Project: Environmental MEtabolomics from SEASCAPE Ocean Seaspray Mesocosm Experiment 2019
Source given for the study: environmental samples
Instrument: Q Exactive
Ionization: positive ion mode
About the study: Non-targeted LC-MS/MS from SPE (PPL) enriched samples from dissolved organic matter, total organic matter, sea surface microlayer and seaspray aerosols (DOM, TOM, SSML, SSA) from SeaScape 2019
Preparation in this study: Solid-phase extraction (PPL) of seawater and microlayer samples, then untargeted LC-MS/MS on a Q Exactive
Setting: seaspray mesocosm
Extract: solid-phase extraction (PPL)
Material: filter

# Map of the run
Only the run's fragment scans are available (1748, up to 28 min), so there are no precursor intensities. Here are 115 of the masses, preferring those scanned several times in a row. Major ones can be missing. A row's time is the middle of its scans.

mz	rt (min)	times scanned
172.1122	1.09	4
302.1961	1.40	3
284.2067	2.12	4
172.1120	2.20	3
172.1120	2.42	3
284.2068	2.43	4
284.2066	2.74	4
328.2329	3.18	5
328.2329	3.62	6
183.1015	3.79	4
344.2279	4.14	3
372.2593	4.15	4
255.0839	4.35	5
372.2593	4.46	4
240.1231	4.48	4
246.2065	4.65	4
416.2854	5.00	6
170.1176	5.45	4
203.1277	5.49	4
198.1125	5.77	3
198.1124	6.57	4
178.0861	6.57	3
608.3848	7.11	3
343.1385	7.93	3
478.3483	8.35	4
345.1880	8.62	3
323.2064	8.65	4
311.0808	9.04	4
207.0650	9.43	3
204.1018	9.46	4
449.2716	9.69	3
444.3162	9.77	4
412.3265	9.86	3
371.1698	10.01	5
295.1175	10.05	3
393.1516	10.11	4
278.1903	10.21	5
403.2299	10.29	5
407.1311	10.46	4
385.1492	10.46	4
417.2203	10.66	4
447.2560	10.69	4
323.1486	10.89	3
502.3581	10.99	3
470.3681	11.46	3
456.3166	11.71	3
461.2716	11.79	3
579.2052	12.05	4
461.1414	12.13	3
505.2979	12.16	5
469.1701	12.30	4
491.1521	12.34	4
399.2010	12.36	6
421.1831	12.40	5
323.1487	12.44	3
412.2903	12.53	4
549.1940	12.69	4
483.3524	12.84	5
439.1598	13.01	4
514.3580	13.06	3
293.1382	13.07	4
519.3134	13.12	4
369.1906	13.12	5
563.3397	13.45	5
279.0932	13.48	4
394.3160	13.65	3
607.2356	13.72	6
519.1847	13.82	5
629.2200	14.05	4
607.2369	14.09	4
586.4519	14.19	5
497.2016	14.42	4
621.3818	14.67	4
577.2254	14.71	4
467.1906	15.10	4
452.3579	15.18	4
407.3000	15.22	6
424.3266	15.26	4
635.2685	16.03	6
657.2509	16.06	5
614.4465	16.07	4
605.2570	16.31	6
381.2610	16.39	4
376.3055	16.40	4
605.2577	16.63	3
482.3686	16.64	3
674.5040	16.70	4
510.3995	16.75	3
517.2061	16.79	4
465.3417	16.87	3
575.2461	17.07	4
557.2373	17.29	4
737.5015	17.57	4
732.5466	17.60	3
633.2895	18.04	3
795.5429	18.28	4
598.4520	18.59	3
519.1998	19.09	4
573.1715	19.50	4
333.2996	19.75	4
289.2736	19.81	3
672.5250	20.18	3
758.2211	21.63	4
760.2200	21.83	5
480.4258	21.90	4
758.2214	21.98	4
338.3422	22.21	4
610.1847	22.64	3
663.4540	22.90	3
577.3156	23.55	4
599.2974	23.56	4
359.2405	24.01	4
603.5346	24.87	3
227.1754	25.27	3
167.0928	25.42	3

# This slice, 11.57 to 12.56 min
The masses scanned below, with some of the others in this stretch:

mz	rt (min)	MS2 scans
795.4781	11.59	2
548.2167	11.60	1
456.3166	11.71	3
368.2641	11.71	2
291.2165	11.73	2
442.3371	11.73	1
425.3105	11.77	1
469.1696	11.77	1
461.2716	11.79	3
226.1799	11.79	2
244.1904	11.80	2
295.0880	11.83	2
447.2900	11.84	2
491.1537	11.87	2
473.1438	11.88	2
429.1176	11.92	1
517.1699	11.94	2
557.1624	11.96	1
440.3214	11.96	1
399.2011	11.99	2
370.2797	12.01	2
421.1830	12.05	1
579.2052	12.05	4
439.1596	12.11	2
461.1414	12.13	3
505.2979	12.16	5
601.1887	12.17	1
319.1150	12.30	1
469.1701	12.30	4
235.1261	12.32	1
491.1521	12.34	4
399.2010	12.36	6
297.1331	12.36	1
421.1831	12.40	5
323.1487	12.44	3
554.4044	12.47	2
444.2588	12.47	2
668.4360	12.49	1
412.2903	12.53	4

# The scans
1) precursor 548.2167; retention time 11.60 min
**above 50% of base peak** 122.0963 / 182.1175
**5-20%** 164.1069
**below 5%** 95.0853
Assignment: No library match. Formula candidates: C24H40NO9P2+ 0.53; C20H38NO16+ 0.31. The first would be C24H39NO9P2 as [M+H]+. Under C24H40NO9P2+: assigned product ions: 182.1175 C10H16NO2+, 164.1069 C10H14NO+, 122.0963 C8H12N+, 95.0853 C7H11+.

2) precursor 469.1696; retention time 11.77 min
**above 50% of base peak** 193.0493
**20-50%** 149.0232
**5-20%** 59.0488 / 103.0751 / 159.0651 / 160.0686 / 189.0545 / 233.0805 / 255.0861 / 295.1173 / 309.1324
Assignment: Likely formula C22H28O11 ([M+H]+, ion C22H29O11+).
Fragment ions: m/z 59.0488 C3H7O+; m/z 103.0751 C5H11O2+; m/z 149.0232 C8H5O3+; m/z 159.0651 C7H11O4+; m/z 189.0545 C11H9O3+; m/z 193.0493 C10H9O4+; m/z 233.0805 C13H13O4+; m/z 255.0861 C12H15O6+; m/z 295.1173 C15H19O6+; m/z 309.1324 C16H21O6+

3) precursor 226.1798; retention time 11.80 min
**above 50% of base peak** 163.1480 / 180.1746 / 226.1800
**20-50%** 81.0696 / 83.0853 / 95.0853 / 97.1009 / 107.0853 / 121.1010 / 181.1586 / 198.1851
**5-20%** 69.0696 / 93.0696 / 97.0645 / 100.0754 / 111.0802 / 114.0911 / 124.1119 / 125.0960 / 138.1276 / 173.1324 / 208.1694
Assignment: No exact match. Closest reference: Brassylic acid, O=C(O)CCCCCCCCCCCC(=O)O ([M+H-H2O]+ 227.1642), shifted by -0.9840 (+HN -O). 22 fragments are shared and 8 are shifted. That gives C13H24NO2+. The scaffold is a hypothesis.
Fragment ions: m/z 81.0696 C6H9+; m/z 83.0853 C6H11+; m/z 93.0696 C7H9+; m/z 95.0853 C7H11+; m/z 97.0645 C6H9O+; m/z 97.1009 C7H13+; m/z 100.0754 C5H10NO+; m/z 107.0853 C8H11+; m/z 111.0802 C7H11O+; m/z 114.0911 C6H12NO+; m/z 121.1010 C9H13+; m/z 124.1119 C8H14N+; m/z 125.0960 C8H13O+; m/z 138.1276 C9H16N+ loss of C4H8O2; m/z 163.1480 C12H19+ loss of CH5NO2; m/z 173.1324 C13H17+ loss of 2 H2O + NH3; m/z 180.1746 C12H22N+ loss of CH2O2; m/z 181.1586 C12H21O+ loss of CH3NO; m/z 208.1694 C13H22NO+ loss of H2O; m/z 226.1800 C13H24NO2+ (precursor)

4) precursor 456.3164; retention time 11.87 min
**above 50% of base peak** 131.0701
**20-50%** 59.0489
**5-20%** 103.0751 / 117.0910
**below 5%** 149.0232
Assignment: Likely formula C21H42O9 ([M+NH4]+, ion C21H46NO9+). Likely class: Organooxygen compounds.
Fragment ions: m/z 59.0489 C3H7O+; m/z 103.0751 C5H11O2+; m/z 117.0910 C6H13O2+; m/z 131.0701 C6H11O3+; m/z 149.0232 C8H5O3+
Structure candidates for C21H42O9 [M+NH4]+, most likely first: CC(O)COC(C)COC(C)COC(C)COC(C)COC(C)COC(C)C(=O)O (in silico), p=15%; CC(O)COC(C)COC(C)COC(C)COC(C)COC(C)COCCC(=O)O, p=5%; something else, p=80%

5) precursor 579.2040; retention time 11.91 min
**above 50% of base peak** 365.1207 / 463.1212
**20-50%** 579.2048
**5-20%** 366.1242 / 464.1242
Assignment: Likely formula C26H36O13 ([M+Na]+, ion C26H36NaO13+).
Fragment ions: m/z 365.1207 C16H22NaO8+; m/z 463.1212 C20H24NaO11+; m/z 579.2048 C26H36NaO13+ (precursor)

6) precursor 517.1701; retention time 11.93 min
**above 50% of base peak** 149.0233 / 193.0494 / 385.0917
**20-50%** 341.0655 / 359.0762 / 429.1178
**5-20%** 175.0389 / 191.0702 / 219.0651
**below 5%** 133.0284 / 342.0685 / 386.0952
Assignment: Likely formula C26H28O11 ([M+H]+, ion C26H29O11+). Likely class: Carboxylic acids and derivatives.
Fragment ions: m/z 133.0284 C8H5O2+; m/z 149.0233 C8H5O3+; m/z 175.0389 C10H7O3+; m/z 191.0702 C11H11O3+; m/z 193.0494 C10H9O4+; m/z 219.0651 C12H11O4+; m/z 341.0655 C18H13O7+; m/z 359.0762 C18H15O8+; m/z 385.0917 C20H17O8+; m/z 429.1178 C22H21O9+ loss of C4H8O2
Structure candidates for C26H28O11 [M+H]+, most likely first: O=C1OCCOCCOCCOC(=O)c2ccc(cc2)C(=O)OCCOCCOC(=O)c2ccc1cc2 (in silico), p=9%; O=C1OCCOCCOCCOCCOC(=O)c2ccc(cc2)C(=O)OCCOC(=O)c2ccc1cc2 (in silico), p=3%; something else, p=88%

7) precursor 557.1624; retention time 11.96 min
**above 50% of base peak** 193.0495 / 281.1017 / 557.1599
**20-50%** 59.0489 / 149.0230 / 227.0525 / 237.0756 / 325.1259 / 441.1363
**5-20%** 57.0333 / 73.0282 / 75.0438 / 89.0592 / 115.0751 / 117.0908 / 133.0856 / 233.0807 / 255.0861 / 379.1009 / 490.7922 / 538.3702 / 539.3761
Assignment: Tentative composition C26H30NaO12+.
Fragment ions: m/z 57.0333 C3H5O+; m/z 59.0489 C3H7O+; m/z 73.0282 C3H5O2+; m/z 75.0438 C3H7O2+; m/z 89.0592 C4H9O2+; m/z 115.0751 C6H11O2+; m/z 117.0908 C6H13O2+; m/z 133.0856 C6H13O3+; m/z 149.0230 C8H5O3+; m/z 193.0495 C10H9O4+; m/z 227.0525 C8H12NaO6+; m/z 233.0807 C13H13O4+; m/z 237.0756 C12H13O5+; m/z 255.0861 C12H15O6+; m/z 281.1017 C14H17O6+; m/z 325.1259 C14H22NaO7+; m/z 379.1009 C18H19O9+; m/z 441.1363 C18H26NaO11+; m/z 557.1599 C26H30NaO12+ (precursor)

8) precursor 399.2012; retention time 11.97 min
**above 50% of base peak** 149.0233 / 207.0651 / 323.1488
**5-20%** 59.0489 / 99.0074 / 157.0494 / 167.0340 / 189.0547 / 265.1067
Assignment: Likely formula C20H30O8 ([M+H]+, ion C20H31O8+). Likely class: Benzene and substituted derivatives.
Fragment ions: m/z 59.0489 C3H7O+; m/z 99.0074 C4H3O3+; m/z 149.0233 C8H5O3+; m/z 157.0494 C7H9O4+; m/z 167.0340 C8H7O4+; m/z 189.0547 C11H9O3+; m/z 207.0651 C11H11O4+; m/z 265.1067 C14H17O5+; m/z 323.1488 C17H23O6+ loss of C3H8O2
Structure candidates for C20H30O8 [M+H]+, most likely first: bis[2-(2-hydroxypropoxy)propyl] benzene-1,4-dicarboxylate, CC(O)COC(C)COC(=O)c1ccc(C(=O)OCC(C)OCC(C)O)cc1, p=21%; CC(O)COCC(C)OC(=O)c1ccc(C(=O)OC(C)COCC(C)O)cc1, p=8%; bis[3-(3-hydroxypropoxy)propyl] benzene-1,4-dicarboxylate, O=C(OCCCOCCCO)c1ccc(C(=O)OCCCOCCCO)cc1, p=6%; bis[3-(3-hydroxypropoxy)propyl] benzene-1,3-dicarboxylate, O=C(OCCCOCCCO)c1cccc(C(=O)OCCCOCCCO)c1, p=5%; something else, p=60%

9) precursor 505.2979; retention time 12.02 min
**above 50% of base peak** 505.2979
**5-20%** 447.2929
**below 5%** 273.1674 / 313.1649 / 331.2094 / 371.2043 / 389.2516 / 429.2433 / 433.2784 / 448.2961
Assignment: Likely formula C23H46O10 ([M+Na]+, ion C23H46NaO10+).
Fragment ions: m/z 273.1674 C12H26NaO5+; m/z 331.2094 C15H32NaO6+; m/z 371.2043 C17H32NaO7+; m/z 433.2784 C22H41O8+; m/z 447.2929 C21H44NaO8+ loss of C2H2O2; m/z 505.2979 C23H46NaO10+ (precursor)
Structure candidates for C23H46O10 [M+Na]+, most likely first: CC(O)COC(C)COC(C)COC(C)COC(C)COC(C)COC(C)COCC(=O)O (in silico), p=12%; CC(CO)OCC(C)OCC(C)OCC(C)OCC(C)OCC(C)OCC(C)OCC(=O)O (in silico), p=7%; something else, p=81%

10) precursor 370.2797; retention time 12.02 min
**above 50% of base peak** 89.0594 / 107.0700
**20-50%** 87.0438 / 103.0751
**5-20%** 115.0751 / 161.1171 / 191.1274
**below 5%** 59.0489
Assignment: Likely formula C17H36O7 ([M+NH4]+, ion C17H40NO7+). Likely class: Organooxygen compounds.
Fragment ions: m/z 59.0489 C3H7O+; m/z 87.0438 C4H7O2+; m/z 89.0594 C4H9O2+; m/z 103.0751 C5H11O2+; m/z 107.0700 C4H11O3+; m/z 115.0751 C6H11O2+; m/z 161.1171 C8H17O3+; m/z 191.1274 C9H19O4+

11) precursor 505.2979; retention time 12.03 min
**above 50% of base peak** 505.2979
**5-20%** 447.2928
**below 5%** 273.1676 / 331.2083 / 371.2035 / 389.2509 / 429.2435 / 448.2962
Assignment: Likely formula C23H46O10 ([M+Na]+, ion C23H46NaO10+).
Fragment ions: m/z 273.1676 C12H26NaO5+; m/z 331.2083 C15H32NaO6+; m/z 371.2035 C17H32NaO7+; m/z 389.2509 C18H38NaO7+; m/z 447.2928 C21H44NaO8+ loss of C2H2O2; m/z 505.2979 C23H46NaO10+ (precursor)
Structure candidates for C23H46O10 [M+Na]+, most likely first: CC(O)COC(C)COC(C)COC(C)COC(C)COC(C)COC(C)COCC(=O)O (in silico), p=12%; CC(CO)OCC(C)OCC(C)OCC(C)OCC(C)OCC(C)OCC(C)OCC(=O)O (in silico), p=7%; something else, p=81%

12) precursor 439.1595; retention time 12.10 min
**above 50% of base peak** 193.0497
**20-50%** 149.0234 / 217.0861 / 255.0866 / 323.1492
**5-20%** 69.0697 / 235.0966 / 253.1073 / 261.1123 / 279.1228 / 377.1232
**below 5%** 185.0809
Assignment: Likely formula C21H26O10 ([M+H]+, ion C21H27O10+). Likely class: Carboxylic acids and derivatives.
Fragment ions: m/z 69.0697 C5H9+; m/z 149.0234 C8H5O3+; m/z 185.0809 C9H13O4+; m/z 193.0497 C10H9O4+; m/z 217.0861 C13H13O3+; m/z 235.0966 C13H15O4+; m/z 253.1073 C13H17O5+; m/z 255.0866 C12H15O6+; m/z 261.1123 C15H17O4+; m/z 279.1228 C15H19O5+; m/z 323.1492 C17H23O6+; m/z 377.1232 C19H21O8+ loss of C2H6O2

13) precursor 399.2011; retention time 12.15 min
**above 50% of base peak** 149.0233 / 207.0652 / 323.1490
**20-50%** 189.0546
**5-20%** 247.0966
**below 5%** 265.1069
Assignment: Likely formula C20H30O8 ([M+H]+, ion C20H31O8+). Likely class: Benzene and substituted derivatives.
Fragment ions: m/z 149.0233 C8H5O3+; m/z 189.0546 C11H9O3+; m/z 207.0652 C11H11O4+; m/z 265.1069 C14H17O5+; m/z 323.1490 C17H23O6+ loss of C3H8O2
Structure candidates for C20H30O8 [M+H]+, most likely first: bis[2-(2-hydroxypropoxy)propyl] benzene-1,4-dicarboxylate, CC(O)COC(C)COC(=O)c1ccc(C(=O)OCC(C)OCC(C)O)cc1, p=21%; CC(O)COCC(C)OC(=O)c1ccc(C(=O)OC(C)COCC(C)O)cc1, p=8%; bis[3-(3-hydroxypropoxy)propyl] benzene-1,4-dicarboxylate, O=C(OCCCOCCCO)c1ccc(C(=O)OCCCOCCCO)cc1, p=6%; bis[3-(3-hydroxypropoxy)propyl] benzene-1,3-dicarboxylate, O=C(OCCCOCCCO)c1cccc(C(=O)OCCCOCCCO)c1, p=5%; something else, p=60%

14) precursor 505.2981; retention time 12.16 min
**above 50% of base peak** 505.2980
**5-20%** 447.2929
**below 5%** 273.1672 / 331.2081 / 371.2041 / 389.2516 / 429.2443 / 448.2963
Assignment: Likely formula C23H46O10 ([M+Na]+, ion C23H46NaO10+).
Fragment ions: m/z 273.1672 C12H26NaO5+; m/z 331.2081 C15H32NaO6+; m/z 371.2041 C17H32NaO7+; m/z 429.2443 C20H38NaO8+ loss of C3H8O2; m/z 447.2929 C21H44NaO8+ loss of C2H2O2; m/z 505.2980 C23H46NaO10+ (precursor)
Structure candidates for C23H46O10 [M+Na]+, most likely first: CC(O)COC(C)COC(C)COC(C)COC(C)COC(C)COC(C)COCC(=O)O (in silico), p=12%; CC(CO)OCC(C)OCC(C)OCC(C)OCC(C)OCC(C)OCC(C)OCC(=O)O (in silico), p=7%; something else, p=81%

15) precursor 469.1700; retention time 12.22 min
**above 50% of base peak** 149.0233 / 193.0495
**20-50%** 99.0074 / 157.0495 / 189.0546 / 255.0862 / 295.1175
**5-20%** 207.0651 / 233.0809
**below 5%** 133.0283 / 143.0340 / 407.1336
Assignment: Ion formula C22H29O11+; adduct and structure open.
Fragment ions: m/z 99.0074 C4H3O3+; m/z 133.0283 C8H5O2+; m/z 143.0340 C6H7O4+; m/z 149.0233 C8H5O3+; m/z 157.0495 C7H9O4+; m/z 189.0546 C11H9O3+; m/z 193.0495 C10H9O4+; m/z 207.0651 C11H11O4+; m/z 233.0809 C13H13O4+; m/z 255.0862 C12H15O6+; m/z 295.1175 C15H19O6+; m/z 407.1336 C20H23O9+ loss of C2H6O2

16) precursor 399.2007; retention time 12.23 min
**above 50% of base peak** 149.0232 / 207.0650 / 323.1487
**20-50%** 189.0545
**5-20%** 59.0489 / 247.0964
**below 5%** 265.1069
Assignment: Likely formula C20H30O8 ([M+H]+, ion C20H31O8+). Likely class: Benzene and substituted derivatives.
Fragment ions: m/z 59.0489 C3H7O+; m/z 149.0232 C8H5O3+; m/z 189.0545 C11H9O3+; m/z 207.0650 C11H11O4+; m/z 265.1069 C14H17O5+; m/z 323.1487 C17H23O6+ loss of C3H8O2
Structure candidates for C20H30O8 [M+H]+, most likely first: bis[2-(2-hydroxypropoxy)propyl] benzene-1,4-dicarboxylate, CC(O)COC(C)COC(=O)c1ccc(C(=O)OCC(C)OCC(C)O)cc1, p=21%; CC(O)COCC(C)OC(=O)c1ccc(C(=O)OC(C)COCC(C)O)cc1, p=8%; bis[3-(3-hydroxypropoxy)propyl] benzene-1,4-dicarboxylate, O=C(OCCCOCCCO)c1ccc(C(=O)OCCCOCCCO)cc1, p=6%; bis[3-(3-hydroxypropoxy)propyl] benzene-1,3-dicarboxylate, O=C(OCCCOCCCO)c1cccc(C(=O)OCCCOCCCO)c1, p=5%; something else, p=60%

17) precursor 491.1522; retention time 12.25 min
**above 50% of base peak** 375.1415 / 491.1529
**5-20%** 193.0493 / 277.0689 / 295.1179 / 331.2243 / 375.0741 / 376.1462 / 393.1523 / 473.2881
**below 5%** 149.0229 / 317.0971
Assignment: Likely formula C22H28O11 ([M+Na]+, ion C22H28NaO11+).
Fragment ions: m/z 149.0229 C8H5O3+; m/z 193.0493 C10H9O4+; m/z 295.1179 C15H19O6+; m/z 375.1415 C18H24NaO7+; m/z 393.1523 C18H26NaO8+ loss of C4H2O3; m/z 491.1529 C22H28NaO11+ (precursor)

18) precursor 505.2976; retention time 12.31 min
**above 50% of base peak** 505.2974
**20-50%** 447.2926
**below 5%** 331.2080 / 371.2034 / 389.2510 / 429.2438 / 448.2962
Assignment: Likely formula C23H46O10 ([M+Na]+, ion C23H46NaO10+).
Fragment ions: m/z 331.2080 C15H32NaO6+; m/z 371.2034 C17H32NaO7+; m/z 389.2510 C18H38NaO7+; m/z 429.2438 C20H38NaO8+ loss of C3H8O2; m/z 447.2926 C21H44NaO8+ loss of C2H2O2; m/z 505.2974 C23H46NaO10+ (precursor)
Structure candidates for C23H46O10 [M+Na]+, most likely first: CC(O)COC(C)COC(C)COC(C)COC(C)COC(C)COC(C)COCC(=O)O (in silico), p=12%; CC(CO)OCC(C)OCC(C)OCC(C)OCC(C)OCC(C)OCC(C)OCC(=O)O (in silico), p=7%; something else, p=81%

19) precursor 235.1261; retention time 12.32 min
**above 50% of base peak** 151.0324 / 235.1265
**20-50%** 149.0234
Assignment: Likely formula C13H18N2S ([M+H]+, ion C13H19N2S+).
Fragment ions: m/z 151.0324 C7H7N2S+ loss of C6H12; m/z 235.1265 C13H19N2S+ (precursor)

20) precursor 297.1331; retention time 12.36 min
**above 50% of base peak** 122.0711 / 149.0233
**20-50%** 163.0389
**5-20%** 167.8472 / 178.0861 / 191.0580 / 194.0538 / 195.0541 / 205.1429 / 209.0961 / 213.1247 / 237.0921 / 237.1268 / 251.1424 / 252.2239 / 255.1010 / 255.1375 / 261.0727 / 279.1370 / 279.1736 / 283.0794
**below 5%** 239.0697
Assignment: Tentative composition C15H21O6+. A better scan would help confirm this.

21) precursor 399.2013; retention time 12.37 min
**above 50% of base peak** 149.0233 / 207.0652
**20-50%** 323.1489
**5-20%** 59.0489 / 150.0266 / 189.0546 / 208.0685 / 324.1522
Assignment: Likely formula C20H30O8 ([M+H]+, ion C20H31O8+). Likely class: Benzene and substituted derivatives.
Fragment ions: m/z 59.0489 C3H7O+; m/z 149.0233 C8H5O3+; m/z 189.0546 C11H9O3+; m/z 207.0652 C11H11O4+; m/z 323.1489 C17H23O6+ loss of C3H8O2
Structure candidates for C20H30O8 [M+H]+, most likely first: bis[2-(2-hydroxypropoxy)propyl] benzene-1,4-dicarboxylate, CC(O)COC(C)COC(=O)c1ccc(C(=O)OCC(C)OCC(C)O)cc1, p=21%; CC(O)COCC(C)OC(=O)c1ccc(C(=O)OC(C)COCC(C)O)cc1, p=8%; bis[3-(3-hydroxypropoxy)propyl] benzene-1,4-dicarboxylate, O=C(OCCCOCCCO)c1ccc(C(=O)OCCCOCCCO)cc1, p=6%; bis[3-(3-hydroxypropoxy)propyl] benzene-1,3-dicarboxylate, O=C(OCCCOCCCO)c1cccc(C(=O)OCCCOCCCO)c1, p=5%; something else, p=60%

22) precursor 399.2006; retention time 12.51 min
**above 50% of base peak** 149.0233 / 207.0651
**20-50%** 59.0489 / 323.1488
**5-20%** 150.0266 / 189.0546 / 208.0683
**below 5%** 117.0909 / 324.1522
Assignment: Likely formula C20H30O8 ([M+H]+, ion C20H31O8+). Likely class: Benzene and substituted derivatives.
Fragment ions: m/z 59.0489 C3H7O+; m/z 117.0909 C6H13O2+; m/z 149.0233 C8H5O3+; m/z 189.0546 C11H9O3+; m/z 207.0651 C11H11O4+; m/z 323.1488 C17H23O6+ loss of C3H8O2
Structure candidates for C20H30O8 [M+H]+, most likely first: bis[2-(2-hydroxypropoxy)propyl] benzene-1,4-dicarboxylate, CC(O)COC(C)COC(=O)c1ccc(C(=O)OCC(C)OCC(C)O)cc1, p=21%; CC(O)COCC(C)OC(=O)c1ccc(C(=O)OC(C)COCC(C)O)cc1, p=8%; bis[3-(3-hydroxypropoxy)propyl] benzene-1,4-dicarboxylate, O=C(OCCCOCCCO)c1ccc(C(=O)OCCCOCCCO)cc1, p=6%; bis[3-(3-hydroxypropoxy)propyl] benzene-1,3-dicarboxylate, O=C(OCCCOCCCO)c1cccc(C(=O)OCCCOCCCO)c1, p=5%; something else, p=60%

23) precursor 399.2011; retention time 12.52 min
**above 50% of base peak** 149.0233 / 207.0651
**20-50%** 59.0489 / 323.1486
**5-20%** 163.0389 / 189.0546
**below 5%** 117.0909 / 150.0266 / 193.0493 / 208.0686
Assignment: Likely formula C20H30O8 ([M+H]+, ion C20H31O8+). Likely class: Benzene and substituted derivatives.
Fragment ions: m/z 59.0489 C3H7O+; m/z 117.0909 C6H13O2+; m/z 149.0233 C8H5O3+; m/z 163.0389 C9H7O3+; m/z 189.0546 C11H9O3+; m/z 193.0493 C10H9O4+; m/z 207.0651 C11H11O4+; m/z 323.1486 C17H23O6+ loss of C3H8O2
Structure candidates for C20H30O8 [M+H]+, most likely first: bis[2-(2-hydroxypropoxy)propyl] benzene-1,4-dicarboxylate, CC(O)COC(C)COC(=O)c1ccc(C(=O)OCC(C)OCC(C)O)cc1, p=21%; CC(O)COCC(C)OC(=O)c1ccc(C(=O)OC(C)COCC(C)O)cc1, p=8%; bis[3-(3-hydroxypropoxy)propyl] benzene-1,4-dicarboxylate, O=C(OCCCOCCCO)c1ccc(C(=O)OCCCOCCCO)cc1, p=6%; bis[3-(3-hydroxypropoxy)propyl] benzene-1,3-dicarboxylate, O=C(OCCCOCCCO)c1cccc(C(=O)OCCCOCCCO)c1, p=5%; something else, p=60%

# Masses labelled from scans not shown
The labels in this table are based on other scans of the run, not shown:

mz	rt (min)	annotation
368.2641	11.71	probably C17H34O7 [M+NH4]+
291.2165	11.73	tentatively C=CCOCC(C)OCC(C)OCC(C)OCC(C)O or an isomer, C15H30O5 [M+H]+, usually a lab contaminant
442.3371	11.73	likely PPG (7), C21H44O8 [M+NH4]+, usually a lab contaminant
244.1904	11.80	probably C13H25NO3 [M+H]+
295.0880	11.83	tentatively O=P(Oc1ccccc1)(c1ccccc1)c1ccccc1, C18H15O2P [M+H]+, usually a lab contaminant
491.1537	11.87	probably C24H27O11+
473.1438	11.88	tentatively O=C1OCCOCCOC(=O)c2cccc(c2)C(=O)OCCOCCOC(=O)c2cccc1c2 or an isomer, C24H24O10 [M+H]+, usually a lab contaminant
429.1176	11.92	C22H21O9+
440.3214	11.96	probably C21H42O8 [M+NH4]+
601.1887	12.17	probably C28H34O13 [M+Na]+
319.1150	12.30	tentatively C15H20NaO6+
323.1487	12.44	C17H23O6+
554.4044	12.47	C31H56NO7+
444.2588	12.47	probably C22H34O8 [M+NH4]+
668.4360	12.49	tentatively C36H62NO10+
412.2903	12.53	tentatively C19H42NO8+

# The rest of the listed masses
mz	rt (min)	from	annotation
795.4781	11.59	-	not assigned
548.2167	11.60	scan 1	not assigned
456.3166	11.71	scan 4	probably C21H42O9 [M+NH4]+
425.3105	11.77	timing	probably [M+H]+ of the molecule that gives 442.3371 (likely PPG (7)), usually a lab contaminant
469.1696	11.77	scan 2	probably C22H28O11 [M+H]+
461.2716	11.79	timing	probably [M+Na]+ of the molecule that gives 456.3166 (C21H42O9)
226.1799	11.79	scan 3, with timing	probably [M+H-H2O]+ of the molecule that gives 244.1904 (C13H25NO3)
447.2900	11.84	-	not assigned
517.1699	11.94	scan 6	probably C26H28O11 [M+H]+
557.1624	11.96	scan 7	tentatively C26H30NaO12+
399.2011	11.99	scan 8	probably C20H30O8 [M+H]+
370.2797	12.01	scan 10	probably C17H36O7 [M+NH4]+
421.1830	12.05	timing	probably [M+Na]+ of the molecule that gives 399.2011 (C20H30O8)
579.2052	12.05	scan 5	probably C26H36O13 [M+Na]+
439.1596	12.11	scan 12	probably C21H26O10 [M+H]+
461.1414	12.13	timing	probably [M+Na]+ of the molecule that gives 439.1596 (C21H26O10)
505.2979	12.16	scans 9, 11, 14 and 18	probably C23H46O10 [M+Na]+
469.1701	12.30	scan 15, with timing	probably [M+H]+ of the molecule that gives 491.1521 (C22H28O11)
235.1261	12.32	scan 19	probably C13H18N2S [M+H]+
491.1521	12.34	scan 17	probably C22H28O11 [M+Na]+
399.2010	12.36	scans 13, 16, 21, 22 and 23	probably C20H30O8 [M+H]+
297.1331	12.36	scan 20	tentatively C15H21O6+
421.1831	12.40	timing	probably [M+Na]+ of the molecule that gives 399.2010 (C20H30O8)

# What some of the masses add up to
- At 11.71 min, 2 masses probably come from one molecule, C21H42O9: 456.3166 [M+NH4]+ and 461.2716 [M+Na]+.
- At 11.73 min, 2 masses probably come from one molecule, likely PPG (7) (C21H44O8), usually a lab contaminant: 442.3371 [M+NH4]+ and 425.3105 [M+H]+.
- At 11.80 min, 2 masses probably come from one molecule, C13H25NO3: 244.1904 [M+H]+ and 226.1799 [M+H-H2O]+.
- At 11.99 min, 2 masses probably come from one molecule, C20H30O8: 399.2011 [M+H]+ and 421.1830 [M+Na]+.
- At 12.11 min, 2 masses probably come from one molecule, C21H26O10: 439.1596 [M+H]+ and 461.1414 [M+Na]+.
- At 12.34 min, 2 masses probably come from one molecule, C22H28O11: 491.1521 [M+Na]+ and 469.1701 [M+H]+.
- At 12.36 min, 2 masses probably come from one molecule, C20H30O8: 399.2010 [M+H]+ and 421.1831 [M+Na]+.